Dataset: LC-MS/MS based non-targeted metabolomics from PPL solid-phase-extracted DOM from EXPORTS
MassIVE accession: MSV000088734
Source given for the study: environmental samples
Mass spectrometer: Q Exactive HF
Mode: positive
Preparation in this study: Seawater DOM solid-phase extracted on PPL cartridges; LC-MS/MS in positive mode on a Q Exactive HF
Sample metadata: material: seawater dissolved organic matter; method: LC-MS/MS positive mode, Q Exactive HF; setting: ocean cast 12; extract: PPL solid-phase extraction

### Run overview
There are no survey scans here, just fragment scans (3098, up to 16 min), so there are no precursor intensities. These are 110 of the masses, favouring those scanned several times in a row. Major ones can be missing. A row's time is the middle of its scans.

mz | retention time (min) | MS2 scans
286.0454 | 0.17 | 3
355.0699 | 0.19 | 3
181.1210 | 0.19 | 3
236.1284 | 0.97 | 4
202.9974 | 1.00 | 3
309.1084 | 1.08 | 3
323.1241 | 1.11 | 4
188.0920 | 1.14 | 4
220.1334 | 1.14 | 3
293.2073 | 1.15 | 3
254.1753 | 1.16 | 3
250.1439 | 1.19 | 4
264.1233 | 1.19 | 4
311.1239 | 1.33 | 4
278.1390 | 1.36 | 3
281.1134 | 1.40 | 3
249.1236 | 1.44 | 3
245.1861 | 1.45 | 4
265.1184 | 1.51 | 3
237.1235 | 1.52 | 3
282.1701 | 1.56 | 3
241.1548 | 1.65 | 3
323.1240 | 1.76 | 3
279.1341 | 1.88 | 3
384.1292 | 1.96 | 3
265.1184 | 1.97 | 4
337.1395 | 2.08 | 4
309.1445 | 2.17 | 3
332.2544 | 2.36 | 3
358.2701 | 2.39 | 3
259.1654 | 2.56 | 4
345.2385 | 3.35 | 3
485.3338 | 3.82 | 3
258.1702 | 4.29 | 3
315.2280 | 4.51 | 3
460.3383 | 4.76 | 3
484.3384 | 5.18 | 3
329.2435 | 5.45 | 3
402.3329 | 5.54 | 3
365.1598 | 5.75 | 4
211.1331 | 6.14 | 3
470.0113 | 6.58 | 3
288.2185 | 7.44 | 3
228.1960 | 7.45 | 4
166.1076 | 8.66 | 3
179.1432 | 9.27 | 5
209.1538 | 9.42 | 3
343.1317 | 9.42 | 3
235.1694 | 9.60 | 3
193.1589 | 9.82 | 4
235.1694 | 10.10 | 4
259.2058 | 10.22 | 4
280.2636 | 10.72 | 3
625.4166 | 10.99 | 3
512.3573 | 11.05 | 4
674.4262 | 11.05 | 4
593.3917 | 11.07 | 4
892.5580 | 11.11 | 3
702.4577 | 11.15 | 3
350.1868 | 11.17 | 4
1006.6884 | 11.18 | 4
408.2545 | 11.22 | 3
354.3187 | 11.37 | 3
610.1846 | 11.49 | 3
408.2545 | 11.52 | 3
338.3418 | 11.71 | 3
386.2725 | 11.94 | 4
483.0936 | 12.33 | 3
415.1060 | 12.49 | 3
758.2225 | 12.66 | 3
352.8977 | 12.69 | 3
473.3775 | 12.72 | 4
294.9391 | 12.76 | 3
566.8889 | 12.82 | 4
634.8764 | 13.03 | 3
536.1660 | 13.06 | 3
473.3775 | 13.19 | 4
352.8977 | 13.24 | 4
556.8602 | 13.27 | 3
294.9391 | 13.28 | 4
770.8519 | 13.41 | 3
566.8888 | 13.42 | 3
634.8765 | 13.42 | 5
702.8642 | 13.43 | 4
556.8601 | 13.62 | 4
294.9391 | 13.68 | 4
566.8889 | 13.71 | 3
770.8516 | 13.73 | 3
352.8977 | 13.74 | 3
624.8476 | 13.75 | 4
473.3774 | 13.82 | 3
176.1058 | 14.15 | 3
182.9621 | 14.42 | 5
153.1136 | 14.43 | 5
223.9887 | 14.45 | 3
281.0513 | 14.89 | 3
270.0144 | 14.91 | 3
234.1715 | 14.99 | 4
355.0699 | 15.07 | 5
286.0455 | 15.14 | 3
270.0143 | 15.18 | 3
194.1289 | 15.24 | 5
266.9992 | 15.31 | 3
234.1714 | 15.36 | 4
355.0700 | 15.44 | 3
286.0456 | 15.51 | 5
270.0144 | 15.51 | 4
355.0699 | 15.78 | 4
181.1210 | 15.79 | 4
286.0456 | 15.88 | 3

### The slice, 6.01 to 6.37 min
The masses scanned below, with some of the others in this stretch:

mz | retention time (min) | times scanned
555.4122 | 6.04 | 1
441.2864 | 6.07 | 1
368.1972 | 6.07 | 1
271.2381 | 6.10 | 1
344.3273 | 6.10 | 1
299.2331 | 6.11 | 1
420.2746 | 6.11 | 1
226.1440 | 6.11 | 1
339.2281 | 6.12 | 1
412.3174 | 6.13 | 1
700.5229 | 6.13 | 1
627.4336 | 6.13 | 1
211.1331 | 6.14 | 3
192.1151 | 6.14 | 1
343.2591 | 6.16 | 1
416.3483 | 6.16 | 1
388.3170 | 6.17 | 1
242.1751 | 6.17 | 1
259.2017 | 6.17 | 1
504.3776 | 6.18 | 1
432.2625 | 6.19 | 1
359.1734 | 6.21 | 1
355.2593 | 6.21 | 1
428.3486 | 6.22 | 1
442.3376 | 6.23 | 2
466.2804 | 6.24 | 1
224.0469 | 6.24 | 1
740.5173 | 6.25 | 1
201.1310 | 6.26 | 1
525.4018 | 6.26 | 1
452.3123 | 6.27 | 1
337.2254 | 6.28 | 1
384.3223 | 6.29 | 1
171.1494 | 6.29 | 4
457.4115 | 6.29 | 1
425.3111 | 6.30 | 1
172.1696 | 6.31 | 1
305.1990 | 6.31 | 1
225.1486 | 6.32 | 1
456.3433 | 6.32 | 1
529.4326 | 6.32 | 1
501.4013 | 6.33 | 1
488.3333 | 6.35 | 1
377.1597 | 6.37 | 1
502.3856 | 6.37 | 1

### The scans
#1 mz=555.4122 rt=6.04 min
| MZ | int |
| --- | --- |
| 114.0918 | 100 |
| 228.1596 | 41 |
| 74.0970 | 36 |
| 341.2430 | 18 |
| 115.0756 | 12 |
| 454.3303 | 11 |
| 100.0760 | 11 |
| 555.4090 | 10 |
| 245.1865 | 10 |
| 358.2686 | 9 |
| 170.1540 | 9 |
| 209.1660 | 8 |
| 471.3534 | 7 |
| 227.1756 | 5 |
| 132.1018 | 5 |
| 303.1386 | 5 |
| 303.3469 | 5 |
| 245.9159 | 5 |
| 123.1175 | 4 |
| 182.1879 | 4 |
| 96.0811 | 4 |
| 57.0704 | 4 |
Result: C29H55N4O6+; most likely C29H54N4O6 as [M+H]+. No structure assigned.
Structure candidates for C29H54N4O6 [M+H]+, most likely first:
  0.16 CCCCC(=O)NCCCCCC(=O)NCCCCCC(=O)NCCCCCC(=O)NCCCCCC(=O)O (in silico)
  0.84 other
Peak formulas, by exact mass:
  57.0704 C4H9+
  74.0970 C4H12N+
  96.0811 C6H10N+
  100.0760 C5H10NO+
  114.0918 C6H12NO+
  115.0756 C6H11O2+
  123.1175 C9H15+
  132.1018 C6H14NO2+
  170.1540 C10H20NO+
  209.1660 C12H21N2O+
  227.1756 C12H23N2O2+
  228.1596 C12H22NO3+
  245.1865 C12H25N2O3+
  303.1386 C21H19O2+
  454.3303 C24H44N3O5+ (C5H11NO lost)
  555.4090 C29H55N4O6+ (precursor)

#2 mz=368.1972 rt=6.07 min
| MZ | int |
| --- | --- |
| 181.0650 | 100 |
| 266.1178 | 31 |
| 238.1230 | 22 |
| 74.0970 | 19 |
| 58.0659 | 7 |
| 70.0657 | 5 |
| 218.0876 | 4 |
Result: Best ion formula, uncertain: C21H26N3O3+.
Peak formulas, by exact mass:
  58.0659 C3H8N+
  70.0657 C4H8N+
  74.0970 C4H12N+
  181.0650 C13H9O+ (C8H17N3O2 lost)
  238.1230 C16H16NO+ (C5H10N2O2 lost)
  266.1178 C17H16NO2+ (C4H10N2O lost)

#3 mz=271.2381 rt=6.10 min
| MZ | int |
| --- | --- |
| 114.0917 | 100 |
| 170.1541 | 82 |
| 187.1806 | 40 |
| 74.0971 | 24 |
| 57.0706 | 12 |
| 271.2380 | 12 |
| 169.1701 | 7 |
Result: C15H31N2O2+; most likely C15H30N2O2 as [M+H]+. No structure assigned.
Structure candidates for C15H30N2O2 [M+H]+, most likely first:
  0.08 CC(C)CNC(=O)CCCCCNC(=O)CC(C)C (in silico)
  0.04 CCCCNC(=O)CCCCCNC(=O)CCCC (in silico)
  0.88 other
Peak formulas, by exact mass:
  57.0706 C4H9+
  74.0971 C4H12N+ (C11H19NO2 lost)
  114.0917 C6H12NO+ (C9H19NO lost)
  169.1701 C10H21N2+ (C5H10O2 lost)
  170.1541 C10H20NO+ (C5H11NO lost)
  187.1806 C10H23N2O+ (C5H8O lost)
  271.2380 C15H31N2O2+ (precursor)

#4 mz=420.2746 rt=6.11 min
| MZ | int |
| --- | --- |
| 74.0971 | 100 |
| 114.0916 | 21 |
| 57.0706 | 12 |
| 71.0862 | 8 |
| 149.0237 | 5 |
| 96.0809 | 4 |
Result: Precursor ion composition C24H38NO5+; no structure assigned.
Peak formulas, by exact mass:
  57.0706 C4H9+
  71.0862 C5H11+
  74.0971 C4H12N+
  96.0809 C6H10N+
  114.0916 C6H12NO+
  149.0237 C8H5O3+

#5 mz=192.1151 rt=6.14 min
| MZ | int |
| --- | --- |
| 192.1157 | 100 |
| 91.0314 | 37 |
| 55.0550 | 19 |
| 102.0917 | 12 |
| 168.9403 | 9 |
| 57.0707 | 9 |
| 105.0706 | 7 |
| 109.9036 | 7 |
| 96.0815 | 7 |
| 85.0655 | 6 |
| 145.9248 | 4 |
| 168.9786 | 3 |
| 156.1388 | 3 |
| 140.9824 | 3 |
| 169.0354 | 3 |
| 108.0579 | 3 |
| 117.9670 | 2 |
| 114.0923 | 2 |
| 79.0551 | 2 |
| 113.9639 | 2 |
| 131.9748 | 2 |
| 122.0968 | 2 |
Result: C9H19ClNO+; most likely C9H18ClNO as [M+H]+. No structure assigned.
Structure candidates for C9H18ClNO [M+H]+, most likely first:
  0.43 N-(4-chlorobutyl)pentanamide, CCCCC(=O)NCCCCCl
  0.18 N-(4-chlorobutyl)-3-methylbutanamide, CC(C)CC(=O)NCCCCCl
  0.39 other
Peak formulas, by exact mass:
  55.0550 C4H7+ (C5H12ClNO lost)
  57.0707 C4H9+ (C5H10ClNO lost)
  79.0551 C6H7+
  85.0655 C5H9O+ (C4H10ClN lost)
  91.0314 C4H8Cl+ (C5H11NO lost)
  96.0815 C6H10N+
  102.0917 C5H12NO+ (C4H7Cl lost)
  108.0579 C4H11ClN+ (C5H8O lost)
  114.0923 C6H12NO+ (C3H7Cl lost)
  156.1388 C9H18NO+ (HCl lost)
  192.1157 C9H19ClNO+ (precursor)

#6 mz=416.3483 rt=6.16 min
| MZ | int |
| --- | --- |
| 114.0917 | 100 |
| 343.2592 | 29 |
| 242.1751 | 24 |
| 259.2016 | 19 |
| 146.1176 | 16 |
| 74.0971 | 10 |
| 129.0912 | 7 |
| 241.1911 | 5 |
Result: Low-mass fragments fit 146.1176 C7H16NO2+, 129.0912 C7H13O2+, 114.0917 C6H12NO+, 74.0971 C4H12N+. Candidate ion formulas, none certain: C22H46N3O4+, score 0.49.

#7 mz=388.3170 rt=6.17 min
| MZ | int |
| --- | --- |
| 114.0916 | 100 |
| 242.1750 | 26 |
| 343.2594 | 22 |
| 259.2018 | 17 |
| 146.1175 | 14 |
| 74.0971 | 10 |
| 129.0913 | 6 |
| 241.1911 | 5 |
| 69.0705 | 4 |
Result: Mass differences fit C2H7N to 343.2594. Low-mass fragments fit 129.0913 C7H13O2+, 114.0916 C6H12NO+, 74.0971 C4H12N+.

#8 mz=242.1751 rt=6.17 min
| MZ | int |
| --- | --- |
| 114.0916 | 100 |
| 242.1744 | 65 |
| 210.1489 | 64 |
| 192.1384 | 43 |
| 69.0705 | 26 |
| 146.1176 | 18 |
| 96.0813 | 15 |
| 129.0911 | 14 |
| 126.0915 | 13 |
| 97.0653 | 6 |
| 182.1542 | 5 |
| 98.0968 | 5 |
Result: Mass differences fit CH4O to 210.1489. Low-mass fragments fit 146.1176 C7H16NO2+, 129.0911 C7H13O2+, 126.0915 C7H12NO+, 114.0916 C6H12NO+, 97.0653 C6H9O+, 96.0813 C6H10N+, 69.0705 C5H9+.

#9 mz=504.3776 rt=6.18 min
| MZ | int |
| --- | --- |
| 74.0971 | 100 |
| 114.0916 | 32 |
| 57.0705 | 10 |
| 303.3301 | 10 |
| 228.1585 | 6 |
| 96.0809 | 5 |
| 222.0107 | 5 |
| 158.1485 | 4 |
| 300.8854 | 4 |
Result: Low-mass fragments fit 114.0916 C6H12NO+, 74.0971 C4H12N+, 57.0705 C4H9+.

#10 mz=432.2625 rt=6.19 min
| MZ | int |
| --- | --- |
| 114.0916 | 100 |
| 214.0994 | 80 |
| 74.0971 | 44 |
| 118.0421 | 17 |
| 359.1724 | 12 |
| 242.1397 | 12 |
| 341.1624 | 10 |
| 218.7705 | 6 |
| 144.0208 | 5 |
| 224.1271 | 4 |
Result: Low-mass fragments fit 114.0916 C6H12NO+, 74.0971 C4H12N+.

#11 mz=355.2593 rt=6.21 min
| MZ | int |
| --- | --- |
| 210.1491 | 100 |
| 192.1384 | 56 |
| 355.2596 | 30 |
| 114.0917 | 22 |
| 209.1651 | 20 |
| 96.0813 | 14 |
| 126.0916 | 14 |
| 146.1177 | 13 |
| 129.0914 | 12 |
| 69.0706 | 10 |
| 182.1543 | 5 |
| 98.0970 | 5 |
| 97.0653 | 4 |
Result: C19H35N2O4+; most likely C19H34N2O4 as [M+H]+. No structure assigned.
Structure candidates for C19H34N2O4 [M+H]+, most likely first:
  0.10 COC(=O)CCCCCNC(=O)CCCCCN1CCCCCC1=O (in silico)
  0.90 other
Peak formulas, by exact mass:
  69.0706 C5H9+
  96.0813 C6H10N+
  97.0653 C6H9O+
  98.0970 C6H12N+
  114.0917 C6H12NO+
  126.0916 C7H12NO+
  129.0914 C7H13O2+
  146.1177 C7H16NO2+
  182.1543 C11H20NO+ (C8H15NO3 lost)
  192.1384 C12H18NO+ (C7H17NO3 lost)
  209.1651 C12H21N2O+ (C7H14O3 lost)
  210.1491 C12H20NO2+ (C7H15NO2 lost)
  355.2596 C19H35N2O4+ (precursor)

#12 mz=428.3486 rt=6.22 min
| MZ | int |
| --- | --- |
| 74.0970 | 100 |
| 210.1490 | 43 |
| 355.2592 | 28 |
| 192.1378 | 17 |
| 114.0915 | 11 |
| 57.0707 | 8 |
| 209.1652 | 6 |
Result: Low-mass fragments fit 114.0915 C6H12NO+, 74.0970 C4H12N+. Candidate ion formulas, none certain: C23H46N3O4+, score 0.31.

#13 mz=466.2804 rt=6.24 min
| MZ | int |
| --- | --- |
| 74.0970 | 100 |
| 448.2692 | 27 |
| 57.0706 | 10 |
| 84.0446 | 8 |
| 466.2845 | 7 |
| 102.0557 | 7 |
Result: Best ion formula, uncertain: C25H40NO7+.
Peak formulas, by exact mass:
  57.0706 C4H9+
  74.0970 C4H12N+
  84.0446 C4H6NO+
  102.0557 C4H8NO2+
  466.2845 C25H40NO7+ (precursor)

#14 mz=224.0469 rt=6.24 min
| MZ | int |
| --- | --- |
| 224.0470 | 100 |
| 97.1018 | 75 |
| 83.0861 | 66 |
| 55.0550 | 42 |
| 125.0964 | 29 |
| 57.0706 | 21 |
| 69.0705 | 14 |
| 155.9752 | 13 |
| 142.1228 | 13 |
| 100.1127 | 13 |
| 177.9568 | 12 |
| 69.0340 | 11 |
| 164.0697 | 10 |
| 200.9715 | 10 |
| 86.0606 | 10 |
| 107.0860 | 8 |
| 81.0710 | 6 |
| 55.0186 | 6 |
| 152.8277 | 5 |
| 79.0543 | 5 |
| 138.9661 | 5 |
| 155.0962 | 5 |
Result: Low-mass fragments fit 107.0860 C8H11+, 86.0606 C4H8NO+, 79.0543 C6H7+, 69.0705 C5H9+, 69.0340 C4H5O+.

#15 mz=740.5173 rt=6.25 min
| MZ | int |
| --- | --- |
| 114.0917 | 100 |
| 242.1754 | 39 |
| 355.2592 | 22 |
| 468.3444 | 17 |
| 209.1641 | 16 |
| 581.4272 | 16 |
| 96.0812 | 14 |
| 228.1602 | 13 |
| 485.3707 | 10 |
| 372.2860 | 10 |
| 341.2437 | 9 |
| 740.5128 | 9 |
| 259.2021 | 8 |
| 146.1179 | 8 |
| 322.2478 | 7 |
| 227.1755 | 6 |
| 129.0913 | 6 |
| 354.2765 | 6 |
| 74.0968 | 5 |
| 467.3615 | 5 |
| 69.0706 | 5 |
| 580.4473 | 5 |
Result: Tentatively COC(=O)CCCCCNC(=O)CCCCCNC(=O)CCCCCNC(=O)CCCCCNC(=O)CCCCCNC(=O)CCCCC(=O)OC or a related isomer (C38H69N5O9, [M+H]+).
Structure candidates for C38H69N5O9 [M+H]+, most likely first:
  0.41 COC(=O)CCCCCNC(=O)CCCCCNC(=O)CCCCCNC(=O)CCCCCNC(=O)CCCCCNC(=O)CCCCC(=O)OC
  0.59 other
Peak formulas, by exact mass:
  69.0706 C5H9+
  74.0968 C4H12N+
  96.0812 C6H10N+
  114.0917 C6H12NO+
  129.0913 C7H13O2+
  146.1179 C7H16NO2+
  209.1641 C10H19N5+•
  227.1755 C12H23N2O2+
  228.1602 C12H22NO3+
  242.1754 C13H24NO3+
  259.2021 C13H27N2O3+
  354.2765 C19H36N3O3+
  355.2592 C17H33N5O3+•
  372.2860 C19H38N3O4+
  467.3615 C25H47N4O4+
  468.3444 C25H46N3O5+
  485.3707 C25H49N4O5+
  740.5128 C38H70N5O9+ (precursor)

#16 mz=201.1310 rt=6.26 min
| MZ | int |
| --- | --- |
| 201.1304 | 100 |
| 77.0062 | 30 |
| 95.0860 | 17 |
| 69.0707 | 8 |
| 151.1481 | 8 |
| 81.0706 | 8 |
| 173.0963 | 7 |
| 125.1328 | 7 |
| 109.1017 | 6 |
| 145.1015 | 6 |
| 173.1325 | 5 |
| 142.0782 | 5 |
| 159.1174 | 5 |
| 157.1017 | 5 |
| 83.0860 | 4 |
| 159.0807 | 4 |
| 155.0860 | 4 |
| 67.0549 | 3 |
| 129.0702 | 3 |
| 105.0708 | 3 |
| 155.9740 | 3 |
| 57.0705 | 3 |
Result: Composition C11H21OS+; not identified further.
Peak formulas, by exact mass:
  57.0705 C4H9+ (C7H12OS lost)
  67.0549 C5H7+ (C6H14OS lost)
  69.0707 C5H9+ (C6H12OS lost)
  77.0062 C2H5OS+ (C9H16 lost)
  81.0706 C6H9+ (C5H12OS lost)
  83.0860 C6H11+ (C5H10OS lost)
  95.0860 C7H11+ (C4H10OS lost)
  105.0708 C8H9+
  109.1017 C8H13+ (C3H8OS lost)
  125.1328 C9H17+ (C2H4OS lost)
  151.1481 C11H19+ (H2OS lost)
  201.1304 C11H21OS+ (precursor)

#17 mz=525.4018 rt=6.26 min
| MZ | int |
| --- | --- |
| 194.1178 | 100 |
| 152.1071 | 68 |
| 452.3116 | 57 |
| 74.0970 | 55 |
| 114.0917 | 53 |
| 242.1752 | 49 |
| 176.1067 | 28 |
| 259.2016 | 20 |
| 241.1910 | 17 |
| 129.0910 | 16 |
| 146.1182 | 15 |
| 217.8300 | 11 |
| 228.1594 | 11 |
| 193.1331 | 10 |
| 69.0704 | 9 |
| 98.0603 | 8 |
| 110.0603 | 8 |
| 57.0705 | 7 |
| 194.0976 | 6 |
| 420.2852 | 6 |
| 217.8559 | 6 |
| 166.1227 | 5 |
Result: Low-mass fragments fit 152.1071 C9H14NO+, 146.1182 C7H16NO2+, 114.0917 C6H12NO+, 110.0603 C6H8NO+, 98.0603 C5H8NO+, 74.0970 C4H12N+, 69.0704 C5H9+, 57.0705 C4H9+.

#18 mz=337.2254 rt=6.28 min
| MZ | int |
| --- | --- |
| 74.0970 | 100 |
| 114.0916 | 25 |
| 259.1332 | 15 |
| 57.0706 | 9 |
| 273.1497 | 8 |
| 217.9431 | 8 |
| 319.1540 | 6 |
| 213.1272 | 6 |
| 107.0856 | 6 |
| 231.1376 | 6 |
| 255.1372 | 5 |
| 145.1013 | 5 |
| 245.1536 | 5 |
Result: Low-mass fragments fit 114.0916 C6H12NO+, 107.0856 C8H11+, 74.0970 C4H12N+.

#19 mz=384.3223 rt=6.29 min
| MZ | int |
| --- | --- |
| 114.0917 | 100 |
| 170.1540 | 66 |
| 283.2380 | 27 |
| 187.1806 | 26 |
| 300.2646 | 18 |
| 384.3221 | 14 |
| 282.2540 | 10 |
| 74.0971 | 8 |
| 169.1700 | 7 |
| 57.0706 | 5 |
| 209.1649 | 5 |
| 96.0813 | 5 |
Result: C21H42N3O3+; most likely C21H41N3O3 as [M+H]+. No structure assigned. Likely class: Fatty Acyls.
Peak formulas, by exact mass:
  57.0706 C4H9+
  74.0971 C4H12N+
  96.0813 C6H10N+
  114.0917 C6H12NO+
  169.1700 C10H21N2+
  170.1540 C10H20NO+
  187.1806 C10H23N2O+ (C11H19NO2 lost)
  209.1649 C12H21N2O+ (C9H21NO2 lost)
  384.3221 C21H42N3O3+ (precursor)

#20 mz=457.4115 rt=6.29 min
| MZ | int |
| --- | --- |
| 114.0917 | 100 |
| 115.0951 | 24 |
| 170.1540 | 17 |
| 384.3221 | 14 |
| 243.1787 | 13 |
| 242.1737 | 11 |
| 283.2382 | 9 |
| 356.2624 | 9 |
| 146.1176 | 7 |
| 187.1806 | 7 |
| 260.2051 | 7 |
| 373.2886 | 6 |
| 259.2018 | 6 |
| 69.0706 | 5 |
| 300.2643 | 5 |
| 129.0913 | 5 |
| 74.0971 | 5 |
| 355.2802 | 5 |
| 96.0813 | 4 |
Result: Low-mass fragments fit 146.1176 C7H16NO2+, 129.0913 C7H13O2+, 114.0917 C6H12NO+, 69.0706 C5H9+. Candidate ion formulas, none certain: C25H53N4O3+, score 0.10.

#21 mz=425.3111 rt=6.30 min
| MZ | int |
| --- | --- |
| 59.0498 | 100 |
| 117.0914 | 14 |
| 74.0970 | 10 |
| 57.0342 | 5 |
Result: PPG (7), C21H44O8, [M+H]+, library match (level 2). SMILES CC(O)COC(C)COC(C)COC(C)COC(C)COC(C)COC(C)CO.
Peak formulas, by exact mass:
  57.0342 C3H5O+
  59.0498 C3H7O+
  117.0914 C6H13O2+

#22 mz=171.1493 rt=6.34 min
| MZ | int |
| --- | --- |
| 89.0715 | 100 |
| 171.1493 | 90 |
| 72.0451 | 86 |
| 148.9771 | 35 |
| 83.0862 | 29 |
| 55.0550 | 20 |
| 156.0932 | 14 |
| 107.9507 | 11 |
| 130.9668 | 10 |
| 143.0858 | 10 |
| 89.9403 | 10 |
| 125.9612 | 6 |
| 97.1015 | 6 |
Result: C9H19N2O+; most likely C9H18N2O as [M+H]+. No structure assigned.
Structure candidates for C9H18N2O [M+H]+, most likely first:
  0.49 3-Cyclohexyl-1,1-dimethylurea, CN(C)C(=O)NC1CCCCC1
  0.51 other
Peak formulas, by exact mass:
  55.0550 C4H7+ (C5H12N2O lost)
  72.0451 C3H6NO+ (C6H13N lost)
  83.0862 C6H11+ (C3H8N2O lost)
  89.0715 C3H9N2O+ (C6H10 lost)
  97.1015 C7H13+ (C2H6N2O lost)
  171.1493 C9H19N2O+ (precursor)

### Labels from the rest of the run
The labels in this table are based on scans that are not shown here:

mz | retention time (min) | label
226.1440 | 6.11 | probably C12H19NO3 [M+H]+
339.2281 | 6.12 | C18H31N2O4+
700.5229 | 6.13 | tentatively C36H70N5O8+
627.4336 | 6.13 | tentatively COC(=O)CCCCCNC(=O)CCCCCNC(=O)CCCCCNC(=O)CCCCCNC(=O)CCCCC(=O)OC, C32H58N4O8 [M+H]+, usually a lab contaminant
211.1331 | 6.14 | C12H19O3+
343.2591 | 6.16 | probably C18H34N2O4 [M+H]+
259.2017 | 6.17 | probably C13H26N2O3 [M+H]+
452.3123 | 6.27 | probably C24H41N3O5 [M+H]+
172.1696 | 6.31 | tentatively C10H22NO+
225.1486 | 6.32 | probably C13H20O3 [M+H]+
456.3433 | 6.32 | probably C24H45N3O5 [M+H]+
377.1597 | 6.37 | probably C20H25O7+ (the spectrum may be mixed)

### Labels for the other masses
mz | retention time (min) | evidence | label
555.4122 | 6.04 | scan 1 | probably C29H54N4O6 [M+H]+
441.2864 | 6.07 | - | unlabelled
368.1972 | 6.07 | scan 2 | tentatively C21H26N3O3+
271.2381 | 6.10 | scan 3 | probably C15H30N2O2 [M+H]+
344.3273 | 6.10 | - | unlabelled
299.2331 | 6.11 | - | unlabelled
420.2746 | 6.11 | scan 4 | C24H38NO5+
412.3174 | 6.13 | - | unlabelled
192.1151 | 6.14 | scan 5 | probably C9H18ClNO [M+H]+
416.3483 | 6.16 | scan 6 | unlabelled
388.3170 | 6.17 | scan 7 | unlabelled
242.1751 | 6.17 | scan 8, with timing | probably [M+H-NH3]+ of the molecule that gives 259.2017 (C13H26N2O3)
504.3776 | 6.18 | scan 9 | unlabelled
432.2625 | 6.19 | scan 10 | unlabelled
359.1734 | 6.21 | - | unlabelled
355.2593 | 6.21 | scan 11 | probably C19H34N2O4 [M+H]+
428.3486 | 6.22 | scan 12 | unlabelled
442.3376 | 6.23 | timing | probably [M+NH4]+ of the molecule that gives 425.3111 (putatively PPG (7)), usually a lab contaminant
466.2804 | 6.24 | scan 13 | tentatively C25H40NO7+
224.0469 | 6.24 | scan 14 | unlabelled
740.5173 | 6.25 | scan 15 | tentatively COC(=O)CCCCCNC(=O)CCCCCNC(=O)CCCCCNC(=O)CCCCCNC(=O)CCCCCNC(=O)CCCCC(=O)OC or an isomer, C38H69N5O9 [M+H]+, usually a lab contaminant
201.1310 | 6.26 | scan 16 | C11H21OS+
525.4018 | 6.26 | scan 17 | unlabelled
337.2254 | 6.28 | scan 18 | unlabelled
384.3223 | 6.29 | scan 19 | probably C21H41N3O3 [M+H]+
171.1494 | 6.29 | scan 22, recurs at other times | probably C9H18N2O [M+H]+ (perhaps background, or a peak's tail)
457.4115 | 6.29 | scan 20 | unlabelled
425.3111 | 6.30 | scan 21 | putatively PPG (7), C21H44O8 [M+H]+, usually a lab contaminant
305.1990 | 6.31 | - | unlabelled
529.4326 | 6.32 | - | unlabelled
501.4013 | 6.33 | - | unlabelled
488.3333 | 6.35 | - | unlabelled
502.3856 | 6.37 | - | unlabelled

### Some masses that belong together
- At 6.17 min, 2 masses probably come from one molecule, C13H26N2O3: 259.2017 [M+H]+ and 242.1751 [M+H-NH3]+.
- At 6.30 min, 2 masses probably come from one molecule, putatively PPG (7) (C21H44O8), usually a lab contaminant: 425.3111 [M+H]+ and 442.3376 [M+NH4]+.